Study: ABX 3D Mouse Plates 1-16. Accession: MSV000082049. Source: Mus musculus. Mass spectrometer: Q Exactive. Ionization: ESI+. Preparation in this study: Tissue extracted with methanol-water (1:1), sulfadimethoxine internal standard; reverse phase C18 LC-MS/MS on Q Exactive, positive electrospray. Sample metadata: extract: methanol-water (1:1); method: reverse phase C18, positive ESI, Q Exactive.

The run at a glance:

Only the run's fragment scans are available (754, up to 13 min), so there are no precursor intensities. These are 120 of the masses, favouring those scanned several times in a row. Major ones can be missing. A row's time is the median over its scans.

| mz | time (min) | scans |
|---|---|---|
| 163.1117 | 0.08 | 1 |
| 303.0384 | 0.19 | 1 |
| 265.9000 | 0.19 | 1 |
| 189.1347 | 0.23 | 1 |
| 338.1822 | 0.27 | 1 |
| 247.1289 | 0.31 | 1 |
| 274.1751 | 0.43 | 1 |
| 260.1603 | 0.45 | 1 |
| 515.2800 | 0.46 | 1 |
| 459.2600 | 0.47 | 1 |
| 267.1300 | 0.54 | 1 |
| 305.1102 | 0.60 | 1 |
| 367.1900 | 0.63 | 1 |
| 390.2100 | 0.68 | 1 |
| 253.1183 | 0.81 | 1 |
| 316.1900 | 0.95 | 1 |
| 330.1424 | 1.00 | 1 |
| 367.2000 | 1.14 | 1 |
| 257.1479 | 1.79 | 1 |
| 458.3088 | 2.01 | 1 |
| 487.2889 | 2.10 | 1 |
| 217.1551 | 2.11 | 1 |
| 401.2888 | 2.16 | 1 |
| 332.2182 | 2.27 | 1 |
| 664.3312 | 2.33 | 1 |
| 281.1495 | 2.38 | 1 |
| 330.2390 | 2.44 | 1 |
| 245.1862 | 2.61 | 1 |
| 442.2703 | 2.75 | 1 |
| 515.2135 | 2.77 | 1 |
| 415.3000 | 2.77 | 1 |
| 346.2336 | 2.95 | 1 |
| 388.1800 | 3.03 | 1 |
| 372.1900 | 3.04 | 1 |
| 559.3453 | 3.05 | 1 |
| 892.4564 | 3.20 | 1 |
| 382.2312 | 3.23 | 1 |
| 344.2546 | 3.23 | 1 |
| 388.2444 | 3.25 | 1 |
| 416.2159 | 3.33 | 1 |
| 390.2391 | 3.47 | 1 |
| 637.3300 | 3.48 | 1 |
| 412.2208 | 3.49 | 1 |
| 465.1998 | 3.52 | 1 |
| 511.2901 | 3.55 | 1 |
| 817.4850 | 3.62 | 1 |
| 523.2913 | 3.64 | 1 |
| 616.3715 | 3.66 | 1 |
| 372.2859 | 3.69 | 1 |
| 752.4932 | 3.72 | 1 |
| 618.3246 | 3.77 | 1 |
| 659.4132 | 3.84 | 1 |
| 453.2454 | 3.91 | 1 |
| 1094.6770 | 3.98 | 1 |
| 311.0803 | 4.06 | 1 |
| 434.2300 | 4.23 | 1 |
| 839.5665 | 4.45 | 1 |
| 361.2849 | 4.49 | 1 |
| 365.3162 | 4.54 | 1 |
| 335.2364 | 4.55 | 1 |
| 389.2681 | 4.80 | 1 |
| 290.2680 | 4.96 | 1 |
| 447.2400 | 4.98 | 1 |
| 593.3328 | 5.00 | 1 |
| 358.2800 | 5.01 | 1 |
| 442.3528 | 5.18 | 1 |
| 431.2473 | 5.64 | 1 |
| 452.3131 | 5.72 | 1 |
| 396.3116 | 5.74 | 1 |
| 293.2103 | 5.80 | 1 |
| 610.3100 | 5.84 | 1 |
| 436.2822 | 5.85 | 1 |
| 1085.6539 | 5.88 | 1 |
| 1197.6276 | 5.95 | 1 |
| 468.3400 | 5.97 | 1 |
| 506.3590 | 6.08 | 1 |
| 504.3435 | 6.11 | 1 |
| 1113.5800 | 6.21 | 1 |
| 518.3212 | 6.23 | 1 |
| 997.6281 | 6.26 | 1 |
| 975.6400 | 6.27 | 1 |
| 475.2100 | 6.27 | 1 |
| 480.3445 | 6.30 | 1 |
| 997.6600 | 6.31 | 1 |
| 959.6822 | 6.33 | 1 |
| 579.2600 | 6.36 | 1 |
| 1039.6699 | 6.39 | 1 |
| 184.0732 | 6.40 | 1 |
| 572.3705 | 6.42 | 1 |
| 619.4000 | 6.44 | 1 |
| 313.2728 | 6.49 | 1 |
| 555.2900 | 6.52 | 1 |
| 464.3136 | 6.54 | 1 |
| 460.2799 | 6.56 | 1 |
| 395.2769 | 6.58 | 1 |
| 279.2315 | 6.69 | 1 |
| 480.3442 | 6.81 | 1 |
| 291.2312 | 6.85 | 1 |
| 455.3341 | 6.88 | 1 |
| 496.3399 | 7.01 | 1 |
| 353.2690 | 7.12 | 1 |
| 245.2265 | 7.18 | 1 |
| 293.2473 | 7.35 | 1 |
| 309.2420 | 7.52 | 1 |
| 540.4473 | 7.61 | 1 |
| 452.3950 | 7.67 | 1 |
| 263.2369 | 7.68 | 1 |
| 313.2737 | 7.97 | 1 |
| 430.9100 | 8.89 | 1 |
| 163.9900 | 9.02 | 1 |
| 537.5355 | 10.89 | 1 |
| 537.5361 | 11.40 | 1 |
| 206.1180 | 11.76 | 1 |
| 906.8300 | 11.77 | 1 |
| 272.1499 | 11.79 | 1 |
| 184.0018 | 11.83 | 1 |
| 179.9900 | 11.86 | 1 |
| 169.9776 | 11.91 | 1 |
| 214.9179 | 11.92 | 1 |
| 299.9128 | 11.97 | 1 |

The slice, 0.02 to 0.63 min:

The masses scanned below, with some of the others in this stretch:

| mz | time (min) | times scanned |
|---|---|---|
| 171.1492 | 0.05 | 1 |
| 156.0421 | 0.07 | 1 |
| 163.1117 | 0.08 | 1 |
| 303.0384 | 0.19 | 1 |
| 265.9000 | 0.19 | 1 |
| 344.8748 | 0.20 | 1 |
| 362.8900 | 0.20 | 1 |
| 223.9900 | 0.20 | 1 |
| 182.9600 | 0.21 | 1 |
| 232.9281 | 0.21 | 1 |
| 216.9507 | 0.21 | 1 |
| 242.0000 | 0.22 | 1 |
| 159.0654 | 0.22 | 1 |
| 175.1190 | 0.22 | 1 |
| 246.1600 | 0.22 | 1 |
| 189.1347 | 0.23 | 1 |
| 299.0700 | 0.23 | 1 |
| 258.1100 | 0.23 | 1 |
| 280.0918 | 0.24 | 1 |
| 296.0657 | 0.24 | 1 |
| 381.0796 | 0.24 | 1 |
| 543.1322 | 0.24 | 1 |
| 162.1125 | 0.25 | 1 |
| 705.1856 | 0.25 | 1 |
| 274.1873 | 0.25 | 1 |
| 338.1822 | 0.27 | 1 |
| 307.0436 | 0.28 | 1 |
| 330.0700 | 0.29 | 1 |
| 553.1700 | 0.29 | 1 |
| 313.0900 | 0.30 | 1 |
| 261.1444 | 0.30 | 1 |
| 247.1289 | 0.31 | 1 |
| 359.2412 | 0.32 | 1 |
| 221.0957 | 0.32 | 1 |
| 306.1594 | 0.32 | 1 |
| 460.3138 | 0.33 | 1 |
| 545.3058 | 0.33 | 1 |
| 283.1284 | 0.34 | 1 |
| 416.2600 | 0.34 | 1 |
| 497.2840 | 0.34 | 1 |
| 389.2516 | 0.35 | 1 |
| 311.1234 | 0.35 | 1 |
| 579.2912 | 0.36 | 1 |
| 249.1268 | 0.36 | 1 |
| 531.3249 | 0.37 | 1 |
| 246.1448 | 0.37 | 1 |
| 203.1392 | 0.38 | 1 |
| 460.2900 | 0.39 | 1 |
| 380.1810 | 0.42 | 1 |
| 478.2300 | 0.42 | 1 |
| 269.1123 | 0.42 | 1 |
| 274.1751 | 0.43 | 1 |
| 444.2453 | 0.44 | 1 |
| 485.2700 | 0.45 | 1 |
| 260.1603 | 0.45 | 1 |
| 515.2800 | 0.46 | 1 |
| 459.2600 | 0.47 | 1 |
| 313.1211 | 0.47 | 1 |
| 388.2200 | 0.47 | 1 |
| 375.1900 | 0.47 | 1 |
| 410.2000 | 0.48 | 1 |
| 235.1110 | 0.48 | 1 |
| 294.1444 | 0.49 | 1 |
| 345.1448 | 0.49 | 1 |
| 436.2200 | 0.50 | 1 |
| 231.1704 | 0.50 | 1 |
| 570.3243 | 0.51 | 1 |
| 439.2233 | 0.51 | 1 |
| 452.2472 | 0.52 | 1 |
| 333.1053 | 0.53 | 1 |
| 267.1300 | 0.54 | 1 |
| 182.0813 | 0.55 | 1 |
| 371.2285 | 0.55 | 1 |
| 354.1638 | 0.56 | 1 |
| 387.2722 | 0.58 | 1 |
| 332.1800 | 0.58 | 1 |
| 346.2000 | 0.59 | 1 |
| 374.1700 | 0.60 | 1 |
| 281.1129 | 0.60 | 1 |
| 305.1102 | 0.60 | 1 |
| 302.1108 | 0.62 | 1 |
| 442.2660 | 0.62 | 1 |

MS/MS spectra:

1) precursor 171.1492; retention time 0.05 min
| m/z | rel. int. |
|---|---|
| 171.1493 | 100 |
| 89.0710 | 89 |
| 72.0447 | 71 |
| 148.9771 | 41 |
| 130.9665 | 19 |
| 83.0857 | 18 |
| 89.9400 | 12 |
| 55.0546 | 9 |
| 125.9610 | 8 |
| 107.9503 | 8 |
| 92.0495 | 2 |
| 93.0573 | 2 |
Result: Tentatively 3-Cyclohexyl-1,1-dimethylurea, CN(C)C(=O)NC1CCCCC1 or a related isomer (C9H18N2O, [M+H]+).
Peak formulas, by exact mass:
171.1493: C9H19N2O+ precursor
89.0710: C3H9N2O+
83.0857: C6H11+
72.0447: C3H6NO+
55.0546: C4H7+
Structure candidates for C9H18N2O [M+H]+, most likely first:
3-Cyclohexyl-1,1-dimethylurea, CN(C)C(=O)NC1CCCCC1, p=35%
none of these, p=65%

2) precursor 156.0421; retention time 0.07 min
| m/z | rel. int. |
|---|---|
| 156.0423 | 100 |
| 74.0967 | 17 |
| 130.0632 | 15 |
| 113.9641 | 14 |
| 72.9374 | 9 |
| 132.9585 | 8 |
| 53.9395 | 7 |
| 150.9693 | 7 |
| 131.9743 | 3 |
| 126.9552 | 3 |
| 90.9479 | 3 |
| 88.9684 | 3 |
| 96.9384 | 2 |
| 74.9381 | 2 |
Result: Reads as inorganic or metal-containing ion. A better scan would help confirm this.

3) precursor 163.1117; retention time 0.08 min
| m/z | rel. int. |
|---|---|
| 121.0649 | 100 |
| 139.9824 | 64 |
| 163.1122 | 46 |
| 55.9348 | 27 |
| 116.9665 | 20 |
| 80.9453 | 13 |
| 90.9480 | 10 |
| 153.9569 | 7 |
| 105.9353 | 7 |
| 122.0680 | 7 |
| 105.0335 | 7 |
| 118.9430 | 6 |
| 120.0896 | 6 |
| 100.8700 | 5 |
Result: Ion C11H15O+, likely [M+H]+ of C11H14O; structure open.

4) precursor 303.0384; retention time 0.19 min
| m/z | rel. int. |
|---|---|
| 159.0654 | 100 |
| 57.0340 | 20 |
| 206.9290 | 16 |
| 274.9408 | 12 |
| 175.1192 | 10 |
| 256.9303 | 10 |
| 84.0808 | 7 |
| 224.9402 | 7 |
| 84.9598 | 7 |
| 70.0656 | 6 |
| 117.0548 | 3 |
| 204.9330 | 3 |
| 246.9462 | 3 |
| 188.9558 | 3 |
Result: Reads as inorganic or metal-containing ion. A better scan would help confirm this.

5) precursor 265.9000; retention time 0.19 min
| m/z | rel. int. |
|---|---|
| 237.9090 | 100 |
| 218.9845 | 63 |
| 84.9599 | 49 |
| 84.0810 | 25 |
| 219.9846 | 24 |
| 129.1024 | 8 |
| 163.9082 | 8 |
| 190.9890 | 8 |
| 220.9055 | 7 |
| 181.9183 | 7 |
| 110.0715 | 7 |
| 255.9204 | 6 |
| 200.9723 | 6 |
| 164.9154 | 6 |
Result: Reads as inorganic or metal-containing ion.

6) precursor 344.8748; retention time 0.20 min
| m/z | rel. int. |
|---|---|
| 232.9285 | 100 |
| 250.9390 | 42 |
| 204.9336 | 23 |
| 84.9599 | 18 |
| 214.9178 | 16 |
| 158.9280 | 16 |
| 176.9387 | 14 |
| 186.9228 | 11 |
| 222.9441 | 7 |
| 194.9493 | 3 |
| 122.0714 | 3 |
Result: Reads as inorganic or metal-containing ion.

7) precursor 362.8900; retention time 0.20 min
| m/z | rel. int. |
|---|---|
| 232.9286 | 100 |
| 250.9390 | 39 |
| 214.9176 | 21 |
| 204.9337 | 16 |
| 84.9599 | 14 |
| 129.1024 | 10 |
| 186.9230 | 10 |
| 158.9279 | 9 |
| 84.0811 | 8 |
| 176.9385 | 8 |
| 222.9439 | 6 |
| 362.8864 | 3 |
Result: Reads as inorganic or metal-containing ion.

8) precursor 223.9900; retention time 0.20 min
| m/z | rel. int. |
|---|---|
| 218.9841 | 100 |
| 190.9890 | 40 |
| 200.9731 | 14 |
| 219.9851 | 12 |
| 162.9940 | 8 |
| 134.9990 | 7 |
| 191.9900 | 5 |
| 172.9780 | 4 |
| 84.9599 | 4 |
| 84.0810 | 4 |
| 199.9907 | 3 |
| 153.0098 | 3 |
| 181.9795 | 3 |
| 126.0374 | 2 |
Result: Reads as metal adduct ion.

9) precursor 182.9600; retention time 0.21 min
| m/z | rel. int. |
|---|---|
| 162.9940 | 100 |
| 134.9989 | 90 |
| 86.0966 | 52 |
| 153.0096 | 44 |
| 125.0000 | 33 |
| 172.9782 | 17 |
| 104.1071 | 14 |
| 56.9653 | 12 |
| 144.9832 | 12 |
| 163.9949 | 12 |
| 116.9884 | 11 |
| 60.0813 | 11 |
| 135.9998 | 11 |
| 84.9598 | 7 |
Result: No formula scored well. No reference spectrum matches.

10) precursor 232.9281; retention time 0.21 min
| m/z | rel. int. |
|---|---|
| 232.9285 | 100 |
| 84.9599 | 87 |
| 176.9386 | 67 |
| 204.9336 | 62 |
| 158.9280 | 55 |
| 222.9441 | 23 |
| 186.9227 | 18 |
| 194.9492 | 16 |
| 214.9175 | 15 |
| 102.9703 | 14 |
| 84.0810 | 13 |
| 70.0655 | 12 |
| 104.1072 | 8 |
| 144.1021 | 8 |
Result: Reads as inorganic or metal-containing ion.

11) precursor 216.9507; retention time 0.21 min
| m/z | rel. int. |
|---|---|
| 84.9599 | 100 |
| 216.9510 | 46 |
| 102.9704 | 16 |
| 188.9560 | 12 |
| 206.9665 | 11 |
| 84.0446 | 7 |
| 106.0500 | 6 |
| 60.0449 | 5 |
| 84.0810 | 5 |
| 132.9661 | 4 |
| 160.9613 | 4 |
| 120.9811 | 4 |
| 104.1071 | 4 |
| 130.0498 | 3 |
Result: Reads as inorganic or metal-containing ion.

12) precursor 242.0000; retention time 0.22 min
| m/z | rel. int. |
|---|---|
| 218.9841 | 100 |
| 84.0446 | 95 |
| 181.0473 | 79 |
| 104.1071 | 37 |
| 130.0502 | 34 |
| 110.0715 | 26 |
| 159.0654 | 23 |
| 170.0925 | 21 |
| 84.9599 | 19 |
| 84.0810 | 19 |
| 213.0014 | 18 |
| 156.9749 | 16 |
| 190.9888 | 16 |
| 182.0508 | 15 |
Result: Reads as inorganic or metal-containing ion. A better scan would help confirm this.

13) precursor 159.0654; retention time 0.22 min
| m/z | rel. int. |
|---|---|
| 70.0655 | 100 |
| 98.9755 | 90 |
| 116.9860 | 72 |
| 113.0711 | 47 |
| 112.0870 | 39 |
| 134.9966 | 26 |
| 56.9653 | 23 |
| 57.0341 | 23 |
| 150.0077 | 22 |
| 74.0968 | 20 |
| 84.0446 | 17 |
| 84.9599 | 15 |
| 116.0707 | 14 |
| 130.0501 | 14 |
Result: Small ions: 130.0501 C5H8NO3+, 113.0711 C5H9N2O+, 84.0446 C4H6NO+, 57.0341 C3H5O+. No formula scored well. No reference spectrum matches.

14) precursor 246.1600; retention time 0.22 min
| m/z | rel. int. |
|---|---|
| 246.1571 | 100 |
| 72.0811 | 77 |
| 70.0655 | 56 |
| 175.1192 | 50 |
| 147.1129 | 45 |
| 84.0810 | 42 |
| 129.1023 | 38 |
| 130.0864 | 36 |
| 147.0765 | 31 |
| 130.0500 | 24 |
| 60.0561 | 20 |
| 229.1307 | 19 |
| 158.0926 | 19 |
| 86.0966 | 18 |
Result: Small ions: 86.0966 C5H12N+, 84.0810 C5H10N+, 72.0811 C4H10N+, 70.0655 C4H8N+. No formula scored well. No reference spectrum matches.

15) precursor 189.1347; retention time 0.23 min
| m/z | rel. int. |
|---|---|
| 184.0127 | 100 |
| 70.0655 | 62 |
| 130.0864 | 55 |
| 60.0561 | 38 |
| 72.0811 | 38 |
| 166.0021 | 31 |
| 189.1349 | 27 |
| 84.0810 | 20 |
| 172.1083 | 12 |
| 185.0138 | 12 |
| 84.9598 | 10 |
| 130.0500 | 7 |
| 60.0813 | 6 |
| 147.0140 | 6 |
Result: Ion C7H17N4O2+, likely [M+H]+ of C7H16N4O2; structure open.
Peak formulas, by exact mass:
189.1349: C7H17N4O2+ precursor
172.1083: C7H14N3O2+
130.0864: C6H12NO2+
84.0810: C5H10N+
72.0811: C4H10N+
70.0655: C4H8N+
60.0813: C3H10N+

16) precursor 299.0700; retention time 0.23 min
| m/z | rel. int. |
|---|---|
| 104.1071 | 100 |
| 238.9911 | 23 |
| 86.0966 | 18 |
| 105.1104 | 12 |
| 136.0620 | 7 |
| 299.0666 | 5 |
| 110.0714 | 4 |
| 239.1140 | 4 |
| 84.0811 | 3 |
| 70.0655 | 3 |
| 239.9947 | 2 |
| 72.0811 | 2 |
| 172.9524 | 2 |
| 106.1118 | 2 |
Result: Small ions: 86.0966 C5H12N+. Formula candidates: C14H17Cl2N2O+ 0.11. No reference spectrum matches.

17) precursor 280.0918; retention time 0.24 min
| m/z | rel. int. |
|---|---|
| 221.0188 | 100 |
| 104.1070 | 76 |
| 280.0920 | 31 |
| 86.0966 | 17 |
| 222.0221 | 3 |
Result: [M+Na]+ of C8H20NO6P: Glycero-3-phosphocholine, C[N+](C)(C)CCOP(=O)([O-])OCC(O)CO. Likely class: Glycerophospholipids.
Peak formulas, by exact mass:
280.0920: C8H20NNaO6P+ precursor
221.0188: C5H11NaO6P+ from *CCOP(=O)([O-])OCC(O)CO
104.1070: C5H14NO+ choline
86.0966: C5H12N+
Structure candidates for C8H20NO6P [M+Na]+, most likely first:
Glycero-3-phosphocholine, C[N+](C)(C)CCOP(=O)([O-])OCC(O)CO, p=98%
none of these, p=2%

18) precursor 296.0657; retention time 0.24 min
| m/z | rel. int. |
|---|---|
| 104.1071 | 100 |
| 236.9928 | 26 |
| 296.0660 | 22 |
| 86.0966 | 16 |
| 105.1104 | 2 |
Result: Comes out with scan 17, and together they fit one molecule, C8H20NO6P, as [M+Na]+ there and [M+K]+ here. Likely Glycero-3-phosphocholine, C[N+](C)(C)CCOP(=O)([O-])OCC(O)CO (C8H20NO6P, [M+K]+).
Peak formulas, by exact mass:
296.0660: C8H20KNO6P+ precursor
236.9928: C5H11KO6P+ from *CCOP(=O)([O-])OCC(O)CO
104.1071: C5H14NO+ choline
86.0966: C5H12N+
Structure candidates for C8H20NO6P [M+K]+, most likely first:
Glycero-3-phosphocholine, C[N+](C)(C)CCOP(=O)([O-])OCC(O)CO, p=87%
none of these, p=13%

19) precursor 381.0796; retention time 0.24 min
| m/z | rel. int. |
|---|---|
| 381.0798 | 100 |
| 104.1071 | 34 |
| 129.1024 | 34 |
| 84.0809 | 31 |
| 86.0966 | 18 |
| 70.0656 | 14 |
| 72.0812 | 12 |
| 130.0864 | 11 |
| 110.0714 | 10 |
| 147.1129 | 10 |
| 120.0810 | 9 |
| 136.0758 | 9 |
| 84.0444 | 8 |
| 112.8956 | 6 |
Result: Small ions: 147.1129 C6H15N2O2+, 136.0758 C8H10NO+, 130.0864 C6H12NO2+, 129.1024 C6H13N2O+, 120.0810 C8H10N+, 110.0714 C5H8N3+, 104.1071 C5H14NO+, 86.0966 C5H12N+, 84.0809 C5H10N+, 84.0444 C4H6NO+, 72.0812 C4H10N+, 70.0656 C4H8N+. No formula scored well. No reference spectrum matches.

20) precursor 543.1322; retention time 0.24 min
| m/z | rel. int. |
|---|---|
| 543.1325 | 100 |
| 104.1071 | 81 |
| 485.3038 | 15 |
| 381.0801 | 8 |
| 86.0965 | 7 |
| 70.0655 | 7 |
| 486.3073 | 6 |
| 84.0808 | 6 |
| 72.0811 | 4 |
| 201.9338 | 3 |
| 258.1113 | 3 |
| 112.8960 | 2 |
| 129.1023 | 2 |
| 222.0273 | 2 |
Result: Composition C21H28NaO15+; not identified further. A better scan would help confirm this.

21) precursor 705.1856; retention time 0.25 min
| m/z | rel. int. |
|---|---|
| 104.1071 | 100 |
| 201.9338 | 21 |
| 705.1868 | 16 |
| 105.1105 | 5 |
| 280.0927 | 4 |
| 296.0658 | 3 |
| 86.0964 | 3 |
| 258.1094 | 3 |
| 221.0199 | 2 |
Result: Composition C27H38NaO20+; not identified further. A better scan would help confirm this. Some main peaks are unassigned, so the spectrum may be mixed.

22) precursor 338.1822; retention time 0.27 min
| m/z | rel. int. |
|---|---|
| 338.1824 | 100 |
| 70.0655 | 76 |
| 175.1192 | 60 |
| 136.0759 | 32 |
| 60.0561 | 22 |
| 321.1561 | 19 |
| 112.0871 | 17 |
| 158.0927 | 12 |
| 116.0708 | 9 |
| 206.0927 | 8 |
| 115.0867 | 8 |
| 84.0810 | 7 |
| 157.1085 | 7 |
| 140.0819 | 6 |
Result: Tentatively Arginyltyrosine, N=C(N)NCCCC(N)C(=O)NC(Cc1ccc(O)cc1)C(=O)O or a related isomer (C15H23N5O4, [M+H]+). Likely class: Carboxylic acids and derivatives.
Peak formulas, by exact mass:
338.1824: C15H24N5O4+ precursor
321.1561: C15H21N4O4+
206.0927: C10H12N3O2+
175.1192: C6H15N4O2+
158.0927: C6H12N3O2+
157.1085: C6H13N4O+
140.0819: C6H10N3O+
136.0759: C8H10NO+
116.0708: C5H10NO2+
115.0867: C5H11N2O+
112.0871: C5H10N3+
84.0810: C5H10N+
70.0655: C4H8N+
Structure candidates for C15H23N5O4 [M+H]+, most likely first:
Arginyltyrosine, N=C(N)NCCCC(N)C(=O)NC(Cc1ccc(O)cc1)C(=O)O, p=25%
Kyotorphin, N=C(N)NCCCC(NC(=O)C(N)Cc1ccc(O)cc1)C(=O)O, p=10%
none of these, p=65%

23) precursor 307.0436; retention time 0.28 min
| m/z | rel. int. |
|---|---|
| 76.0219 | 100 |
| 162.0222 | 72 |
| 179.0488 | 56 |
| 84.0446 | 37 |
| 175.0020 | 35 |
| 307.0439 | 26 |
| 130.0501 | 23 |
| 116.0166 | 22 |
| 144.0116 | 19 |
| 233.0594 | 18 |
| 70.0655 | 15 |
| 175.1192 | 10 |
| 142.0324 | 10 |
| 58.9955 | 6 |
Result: Mass differences fit C5H8O4 to 175.0020. Small ions: 130.0501 C5H8NO3+, 84.0446 C4H6NO+, 70.0655 C4H8N+. No formula scored well. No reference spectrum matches.

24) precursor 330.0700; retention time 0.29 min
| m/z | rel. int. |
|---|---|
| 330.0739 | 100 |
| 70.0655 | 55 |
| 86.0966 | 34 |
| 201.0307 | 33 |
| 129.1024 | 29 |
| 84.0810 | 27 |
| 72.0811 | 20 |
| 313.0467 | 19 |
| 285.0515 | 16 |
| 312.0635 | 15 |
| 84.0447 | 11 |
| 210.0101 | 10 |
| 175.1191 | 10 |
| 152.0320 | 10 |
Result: Small ions: 129.1024 C6H13N2O+, 86.0966 C5H12N+, 84.0810 C5H10N+, 84.0447 C4H6NO+, 72.0811 C4H10N+, 70.0655 C4H8N+. Formula candidates: C10H17KN3O7+ 0.17. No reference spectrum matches.

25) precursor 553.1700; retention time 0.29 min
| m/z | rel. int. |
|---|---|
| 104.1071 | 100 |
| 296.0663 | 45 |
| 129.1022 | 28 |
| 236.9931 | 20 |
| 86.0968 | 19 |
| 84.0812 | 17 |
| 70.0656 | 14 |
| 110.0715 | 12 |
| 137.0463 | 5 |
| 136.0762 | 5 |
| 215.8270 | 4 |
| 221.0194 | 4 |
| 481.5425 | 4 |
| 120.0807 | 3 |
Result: Elutes with scan 17, and the two masses fit one molecule, C8H20NO6P, as [M+Na]+ there and [2M+K]+ here. Without that clue: Small ions: 129.1022 C6H13N2O+, 110.0715 C5H8N3+, 104.1071 C5H14NO+, 86.0968 C5H12N+, 84.0812 C5H10N+, 70.0656 C4H8N+. No formula scored well. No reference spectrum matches.

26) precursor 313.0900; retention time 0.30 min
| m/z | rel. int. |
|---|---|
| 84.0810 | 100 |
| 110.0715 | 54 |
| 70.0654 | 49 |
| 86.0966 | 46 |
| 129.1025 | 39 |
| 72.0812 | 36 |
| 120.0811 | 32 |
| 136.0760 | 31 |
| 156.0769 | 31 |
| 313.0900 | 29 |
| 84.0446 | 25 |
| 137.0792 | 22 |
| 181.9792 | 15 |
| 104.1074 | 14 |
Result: Small ions: 156.0769 C6H10N3O2+, 136.0760 C8H10NO+, 129.1025 C6H13N2O+, 120.0811 C8H10N+, 110.0715 C5H8N3+, 104.1074 C5H14NO+, 86.0966 C5H12N+, 84.0810 C5H10N+, 84.0446 C4H6NO+, 72.0812 C4H10N+, 70.0654 C4H8N+. Formula candidates: C8H18N4O7P+ 0.15. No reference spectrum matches.

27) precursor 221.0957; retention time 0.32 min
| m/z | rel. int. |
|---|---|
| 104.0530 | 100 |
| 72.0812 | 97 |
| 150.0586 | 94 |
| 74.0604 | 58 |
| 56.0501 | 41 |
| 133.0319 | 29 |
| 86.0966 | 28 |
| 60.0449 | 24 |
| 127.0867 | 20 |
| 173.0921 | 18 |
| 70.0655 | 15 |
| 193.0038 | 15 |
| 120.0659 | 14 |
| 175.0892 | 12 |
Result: Tentatively Alanyl-methionine, CSCCC(NC(=O)C(C)N)C(=O)O or a related isomer (C8H16N2O3S, [M+H]+).
Peak formulas, by exact mass:
175.0892: C7H15N2OS+
173.0921: C7H13N2O3+
150.0586: C5H12NO2S+
133.0319: C5H9O2S+
127.0867: C6H11N2O+
120.0659: C4H10NO3+
104.0530: C4H10NS+
86.0966: C5H12N+
74.0604: C3H8NO+
72.0812: C4H10N+
70.0655: C4H8N+
60.0449: C2H6NO+
56.0501: C3H6N+

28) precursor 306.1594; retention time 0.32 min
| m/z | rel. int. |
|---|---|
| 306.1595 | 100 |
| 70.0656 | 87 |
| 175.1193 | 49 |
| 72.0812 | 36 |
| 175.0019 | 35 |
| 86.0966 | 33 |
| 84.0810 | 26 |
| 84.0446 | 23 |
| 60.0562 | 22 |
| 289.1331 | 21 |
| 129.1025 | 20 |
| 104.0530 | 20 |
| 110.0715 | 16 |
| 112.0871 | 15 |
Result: Ion formula probably C11H24N5O3S+. A better scan would help confirm this.
Peak formulas, by exact mass:
306.1595: C11H24N5O3S+ precursor
289.1331: C11H21N4O3S+
175.1193: C6H15N4O2+
129.1025: C6H13N2O+
112.0871: C5H10N3+
110.0715: C5H8N3+
104.0530: C4H10NS+
86.0966: C5H12N+
84.0810: C5H10N+
84.0446: C4H6NO+
72.0812: C4H10N+
70.0656: C4H8N+
Structure candidates for C11H23N5O3S [M+H]+, most likely first:
Arginylmethionine, CSCCC(NC(=O)C(N)CCCNC(=N)N)C(=O)O, p=26%
methionylarginine, CSCCC(N)C(=O)NC(CCCNC(=N)N)C(=O)O, p=3%
none of these, p=71%

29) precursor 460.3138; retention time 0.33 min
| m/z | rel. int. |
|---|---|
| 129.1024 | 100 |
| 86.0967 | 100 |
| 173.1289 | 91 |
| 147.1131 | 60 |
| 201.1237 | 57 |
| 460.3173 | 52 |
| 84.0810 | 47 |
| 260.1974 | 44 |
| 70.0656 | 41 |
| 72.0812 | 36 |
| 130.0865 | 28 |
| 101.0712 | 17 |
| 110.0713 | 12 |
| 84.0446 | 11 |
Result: Small ions: 173.1289 C8H17N2O2+, 147.1131 C6H15N2O2+, 130.0865 C6H12NO2+, 129.1024 C6H13N2O+, 110.0713 C5H8N3+, 101.0712 C4H9N2O+, 86.0967 C5H12N+, 84.0810 C5H10N+, 84.0446 C4H6NO+, 72.0812 C4H10N+, 70.0656 C4H8N+. No formula scored well. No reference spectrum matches. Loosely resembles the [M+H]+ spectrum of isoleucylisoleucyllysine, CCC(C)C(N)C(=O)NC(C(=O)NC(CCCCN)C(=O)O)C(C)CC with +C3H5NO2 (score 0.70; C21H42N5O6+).

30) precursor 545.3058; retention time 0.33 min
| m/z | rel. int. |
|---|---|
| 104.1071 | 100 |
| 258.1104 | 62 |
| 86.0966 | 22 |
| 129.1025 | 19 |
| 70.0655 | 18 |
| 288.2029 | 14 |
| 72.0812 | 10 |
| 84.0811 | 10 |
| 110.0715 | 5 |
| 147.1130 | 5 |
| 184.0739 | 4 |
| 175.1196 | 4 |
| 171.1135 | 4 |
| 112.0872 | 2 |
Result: Small ions: 129.1025 C6H13N2O+, 110.0715 C5H8N3+, 104.1071 C5H14NO+, 86.0966 C5H12N+, 84.0811 C5H10N+, 72.0812 C4H10N+, 70.0655 C4H8N+. No formula scored well. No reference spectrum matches.

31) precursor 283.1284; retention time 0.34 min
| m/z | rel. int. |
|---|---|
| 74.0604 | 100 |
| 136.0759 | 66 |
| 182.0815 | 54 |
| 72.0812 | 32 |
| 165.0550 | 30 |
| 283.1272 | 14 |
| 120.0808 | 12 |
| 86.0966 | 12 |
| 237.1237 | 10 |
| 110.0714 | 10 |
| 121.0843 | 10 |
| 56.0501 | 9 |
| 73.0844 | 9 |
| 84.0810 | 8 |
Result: [M+H]+ of C13H18N2O5; probably Thr-Tyr, CC(O)C(N)C(=O)NC(Cc1ccc(O)cc1)C(=O)O or a near isomer. Likely class: Carboxylic acids and derivatives.
Peak formulas, by exact mass:
283.1272: C13H19N2O5+ precursor
237.1237: C12H17N2O3+
182.0815: C9H12NO3+
165.0550: C9H9O3+
136.0759: C8H10NO+
120.0808: C8H10N+
86.0966: C5H12N+
84.0810: C5H10N+
74.0604: C3H8NO+
72.0812: C4H10N+
56.0501: C3H6N+

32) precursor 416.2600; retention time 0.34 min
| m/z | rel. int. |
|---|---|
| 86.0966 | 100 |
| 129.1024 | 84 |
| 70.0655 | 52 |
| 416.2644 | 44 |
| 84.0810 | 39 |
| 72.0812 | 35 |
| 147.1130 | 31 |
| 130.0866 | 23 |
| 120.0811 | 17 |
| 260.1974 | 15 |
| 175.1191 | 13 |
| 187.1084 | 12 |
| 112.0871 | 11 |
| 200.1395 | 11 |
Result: Ion C17H34N7O5+, likely [M+H]+ of C17H33N7O5; structure open. A better scan would help confirm this.
Peak formulas, by exact mass:
416.2644: C17H34N7O5+ precursor
260.1974: C12H26N3O3+
200.1395: C9H18N3O2+
187.1084: C8H15N2O3+
175.1191: C6H15N4O2+
147.1130: C6H15N2O2+
130.0866: C6H12NO2+
129.1024: C6H13N2O+
120.0811: C8H10N+
112.0871: C5H10N3+
86.0966: C5H12N+
84.0810: C5H10N+
72.0812: C4H10N+
70.0655: C4H8N+

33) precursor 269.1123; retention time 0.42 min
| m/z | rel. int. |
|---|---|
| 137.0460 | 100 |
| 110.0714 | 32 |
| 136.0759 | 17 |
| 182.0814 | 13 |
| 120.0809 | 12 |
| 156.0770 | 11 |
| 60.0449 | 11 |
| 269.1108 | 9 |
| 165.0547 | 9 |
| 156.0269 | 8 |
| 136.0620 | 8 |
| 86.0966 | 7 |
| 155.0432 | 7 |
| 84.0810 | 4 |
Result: Ion formula probably C12H17N2O5+.

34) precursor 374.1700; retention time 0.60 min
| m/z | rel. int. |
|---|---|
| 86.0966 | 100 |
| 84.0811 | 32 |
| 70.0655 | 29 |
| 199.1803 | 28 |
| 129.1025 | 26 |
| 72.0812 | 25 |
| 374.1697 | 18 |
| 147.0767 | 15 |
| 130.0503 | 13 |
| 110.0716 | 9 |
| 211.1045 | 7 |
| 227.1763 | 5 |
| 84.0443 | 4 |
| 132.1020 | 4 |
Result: Small ions: 147.0767 C5H11N2O3+, 130.0503 C5H8NO3+, 129.1025 C6H13N2O+, 110.0716 C5H8N3+, 86.0966 C5H12N+, 84.0811 C5H10N+, 72.0812 C4H10N+, 70.0655 C4H8N+. No formula scored well. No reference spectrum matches.

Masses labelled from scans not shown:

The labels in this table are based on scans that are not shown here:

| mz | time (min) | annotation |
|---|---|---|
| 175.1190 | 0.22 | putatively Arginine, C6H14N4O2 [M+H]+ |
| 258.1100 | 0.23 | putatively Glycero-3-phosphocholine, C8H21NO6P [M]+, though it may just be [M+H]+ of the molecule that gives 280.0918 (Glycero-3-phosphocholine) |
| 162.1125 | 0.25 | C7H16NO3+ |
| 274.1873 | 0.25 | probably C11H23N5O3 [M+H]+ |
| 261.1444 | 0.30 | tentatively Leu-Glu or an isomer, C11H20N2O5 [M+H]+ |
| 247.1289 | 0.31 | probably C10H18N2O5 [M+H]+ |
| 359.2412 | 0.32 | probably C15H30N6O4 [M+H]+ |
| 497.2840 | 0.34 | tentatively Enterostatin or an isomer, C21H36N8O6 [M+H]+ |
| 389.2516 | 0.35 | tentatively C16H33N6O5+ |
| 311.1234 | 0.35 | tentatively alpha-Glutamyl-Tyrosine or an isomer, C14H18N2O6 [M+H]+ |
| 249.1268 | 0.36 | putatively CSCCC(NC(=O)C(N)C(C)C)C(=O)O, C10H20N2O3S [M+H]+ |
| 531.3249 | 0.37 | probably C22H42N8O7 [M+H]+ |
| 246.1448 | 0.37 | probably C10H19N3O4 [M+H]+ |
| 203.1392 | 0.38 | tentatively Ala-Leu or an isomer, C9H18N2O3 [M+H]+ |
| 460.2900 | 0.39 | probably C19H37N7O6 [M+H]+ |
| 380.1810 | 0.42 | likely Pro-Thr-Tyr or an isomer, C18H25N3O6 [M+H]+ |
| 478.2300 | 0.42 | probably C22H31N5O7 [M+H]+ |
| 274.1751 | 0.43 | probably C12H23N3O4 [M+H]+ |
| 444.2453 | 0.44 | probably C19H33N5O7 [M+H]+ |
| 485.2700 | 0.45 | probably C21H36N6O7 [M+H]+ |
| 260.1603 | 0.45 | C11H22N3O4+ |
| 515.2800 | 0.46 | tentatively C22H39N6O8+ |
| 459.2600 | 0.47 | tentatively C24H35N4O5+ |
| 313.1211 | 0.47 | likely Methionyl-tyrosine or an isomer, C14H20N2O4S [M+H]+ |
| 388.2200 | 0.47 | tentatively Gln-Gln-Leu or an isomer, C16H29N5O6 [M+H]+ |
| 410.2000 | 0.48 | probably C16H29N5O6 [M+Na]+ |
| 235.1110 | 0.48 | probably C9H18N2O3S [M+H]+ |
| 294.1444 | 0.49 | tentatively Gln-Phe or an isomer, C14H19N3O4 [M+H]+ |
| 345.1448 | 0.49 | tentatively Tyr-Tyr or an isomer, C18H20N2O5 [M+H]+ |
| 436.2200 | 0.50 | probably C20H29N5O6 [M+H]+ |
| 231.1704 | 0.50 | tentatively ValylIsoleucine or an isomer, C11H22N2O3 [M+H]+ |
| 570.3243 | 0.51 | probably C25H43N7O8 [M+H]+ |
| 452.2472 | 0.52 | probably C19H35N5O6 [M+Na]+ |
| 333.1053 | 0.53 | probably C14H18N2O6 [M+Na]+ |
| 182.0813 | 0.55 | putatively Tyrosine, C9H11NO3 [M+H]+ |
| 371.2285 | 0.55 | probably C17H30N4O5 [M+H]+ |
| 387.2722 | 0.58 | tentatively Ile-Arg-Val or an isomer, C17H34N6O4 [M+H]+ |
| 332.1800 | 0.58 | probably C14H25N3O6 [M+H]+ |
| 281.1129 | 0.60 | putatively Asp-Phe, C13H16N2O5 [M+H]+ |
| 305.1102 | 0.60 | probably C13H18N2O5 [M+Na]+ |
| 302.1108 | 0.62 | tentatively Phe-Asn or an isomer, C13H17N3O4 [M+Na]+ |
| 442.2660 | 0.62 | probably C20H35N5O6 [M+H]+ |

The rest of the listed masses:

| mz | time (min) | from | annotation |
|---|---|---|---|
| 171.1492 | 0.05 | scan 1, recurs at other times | tentatively 3-Cyclohexyl-1,1-dimethylurea or an isomer, C9H18N2O [M+H]+ (perhaps background, or a peak's tail) |
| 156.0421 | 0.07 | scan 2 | probably an inorganic or metal-containing ion |
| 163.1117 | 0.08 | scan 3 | probably C11H14O [M+H]+ |
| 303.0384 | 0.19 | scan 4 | probably an inorganic or metal-containing ion |
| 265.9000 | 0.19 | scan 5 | probably an inorganic or metal-containing ion |
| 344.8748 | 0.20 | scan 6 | probably an inorganic or metal-containing ion |
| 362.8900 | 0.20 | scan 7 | probably an inorganic or metal-containing ion |
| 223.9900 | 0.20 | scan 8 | probably a metal adduct ion |
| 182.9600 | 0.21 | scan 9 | no label |
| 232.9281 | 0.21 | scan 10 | probably an inorganic or metal-containing ion |
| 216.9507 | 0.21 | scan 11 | probably an inorganic or metal-containing ion |
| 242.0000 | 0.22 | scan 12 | probably an inorganic or metal-containing ion |
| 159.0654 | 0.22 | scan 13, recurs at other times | no label (perhaps background, or a peak's tail) |
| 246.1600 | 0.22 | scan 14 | no label |
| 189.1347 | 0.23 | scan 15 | probably C7H16N4O2 [M+H]+ |
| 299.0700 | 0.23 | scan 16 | no label |
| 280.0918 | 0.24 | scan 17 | Glycero-3-phosphocholine, C8H20NO6P [M+Na]+ |
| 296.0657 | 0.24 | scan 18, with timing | probably [M+K]+ of the molecule that gives 280.0918 (Glycero-3-phosphocholine) |
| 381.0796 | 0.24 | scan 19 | no label |
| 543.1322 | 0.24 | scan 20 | probably C21H28NaO15+ |
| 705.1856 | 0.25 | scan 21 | probably C27H38NaO20+ (the spectrum may be mixed) |
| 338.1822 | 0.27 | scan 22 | tentatively Arginyltyrosine or an isomer, C15H23N5O4 [M+H]+ |
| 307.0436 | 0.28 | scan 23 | no label |
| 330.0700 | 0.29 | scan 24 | no label |
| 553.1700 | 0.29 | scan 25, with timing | probably [2M+K]+ of the molecule that gives 280.0918 (Glycero-3-phosphocholine) |
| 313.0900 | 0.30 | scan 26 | no label |
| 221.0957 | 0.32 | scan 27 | tentatively Alanyl-methionine or an isomer, C8H16N2O3S [M+H]+ |
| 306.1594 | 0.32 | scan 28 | tentatively C11H24N5O3S+ |
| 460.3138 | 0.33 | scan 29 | no label |
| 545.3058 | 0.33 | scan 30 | no label |
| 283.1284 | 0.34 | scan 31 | likely Thr-Tyr or an isomer, C13H18N2O5 [M+H]+ |
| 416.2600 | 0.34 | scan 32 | probably C17H33N7O5 [M+H]+ |
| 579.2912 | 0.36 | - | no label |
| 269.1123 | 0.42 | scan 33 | tentatively C12H17N2O5+ |
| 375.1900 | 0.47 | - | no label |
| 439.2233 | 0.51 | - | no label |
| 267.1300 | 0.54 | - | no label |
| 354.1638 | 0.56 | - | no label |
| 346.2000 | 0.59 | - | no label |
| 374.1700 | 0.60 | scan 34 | no label |

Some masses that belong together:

- At 0.24 min, 3 masses probably come from one molecule, Glycero-3-phosphocholine (C8H20NO6P): 280.0918 [M+Na]+, 296.0657 [M+K]+ and 553.1700 [2M+K]+.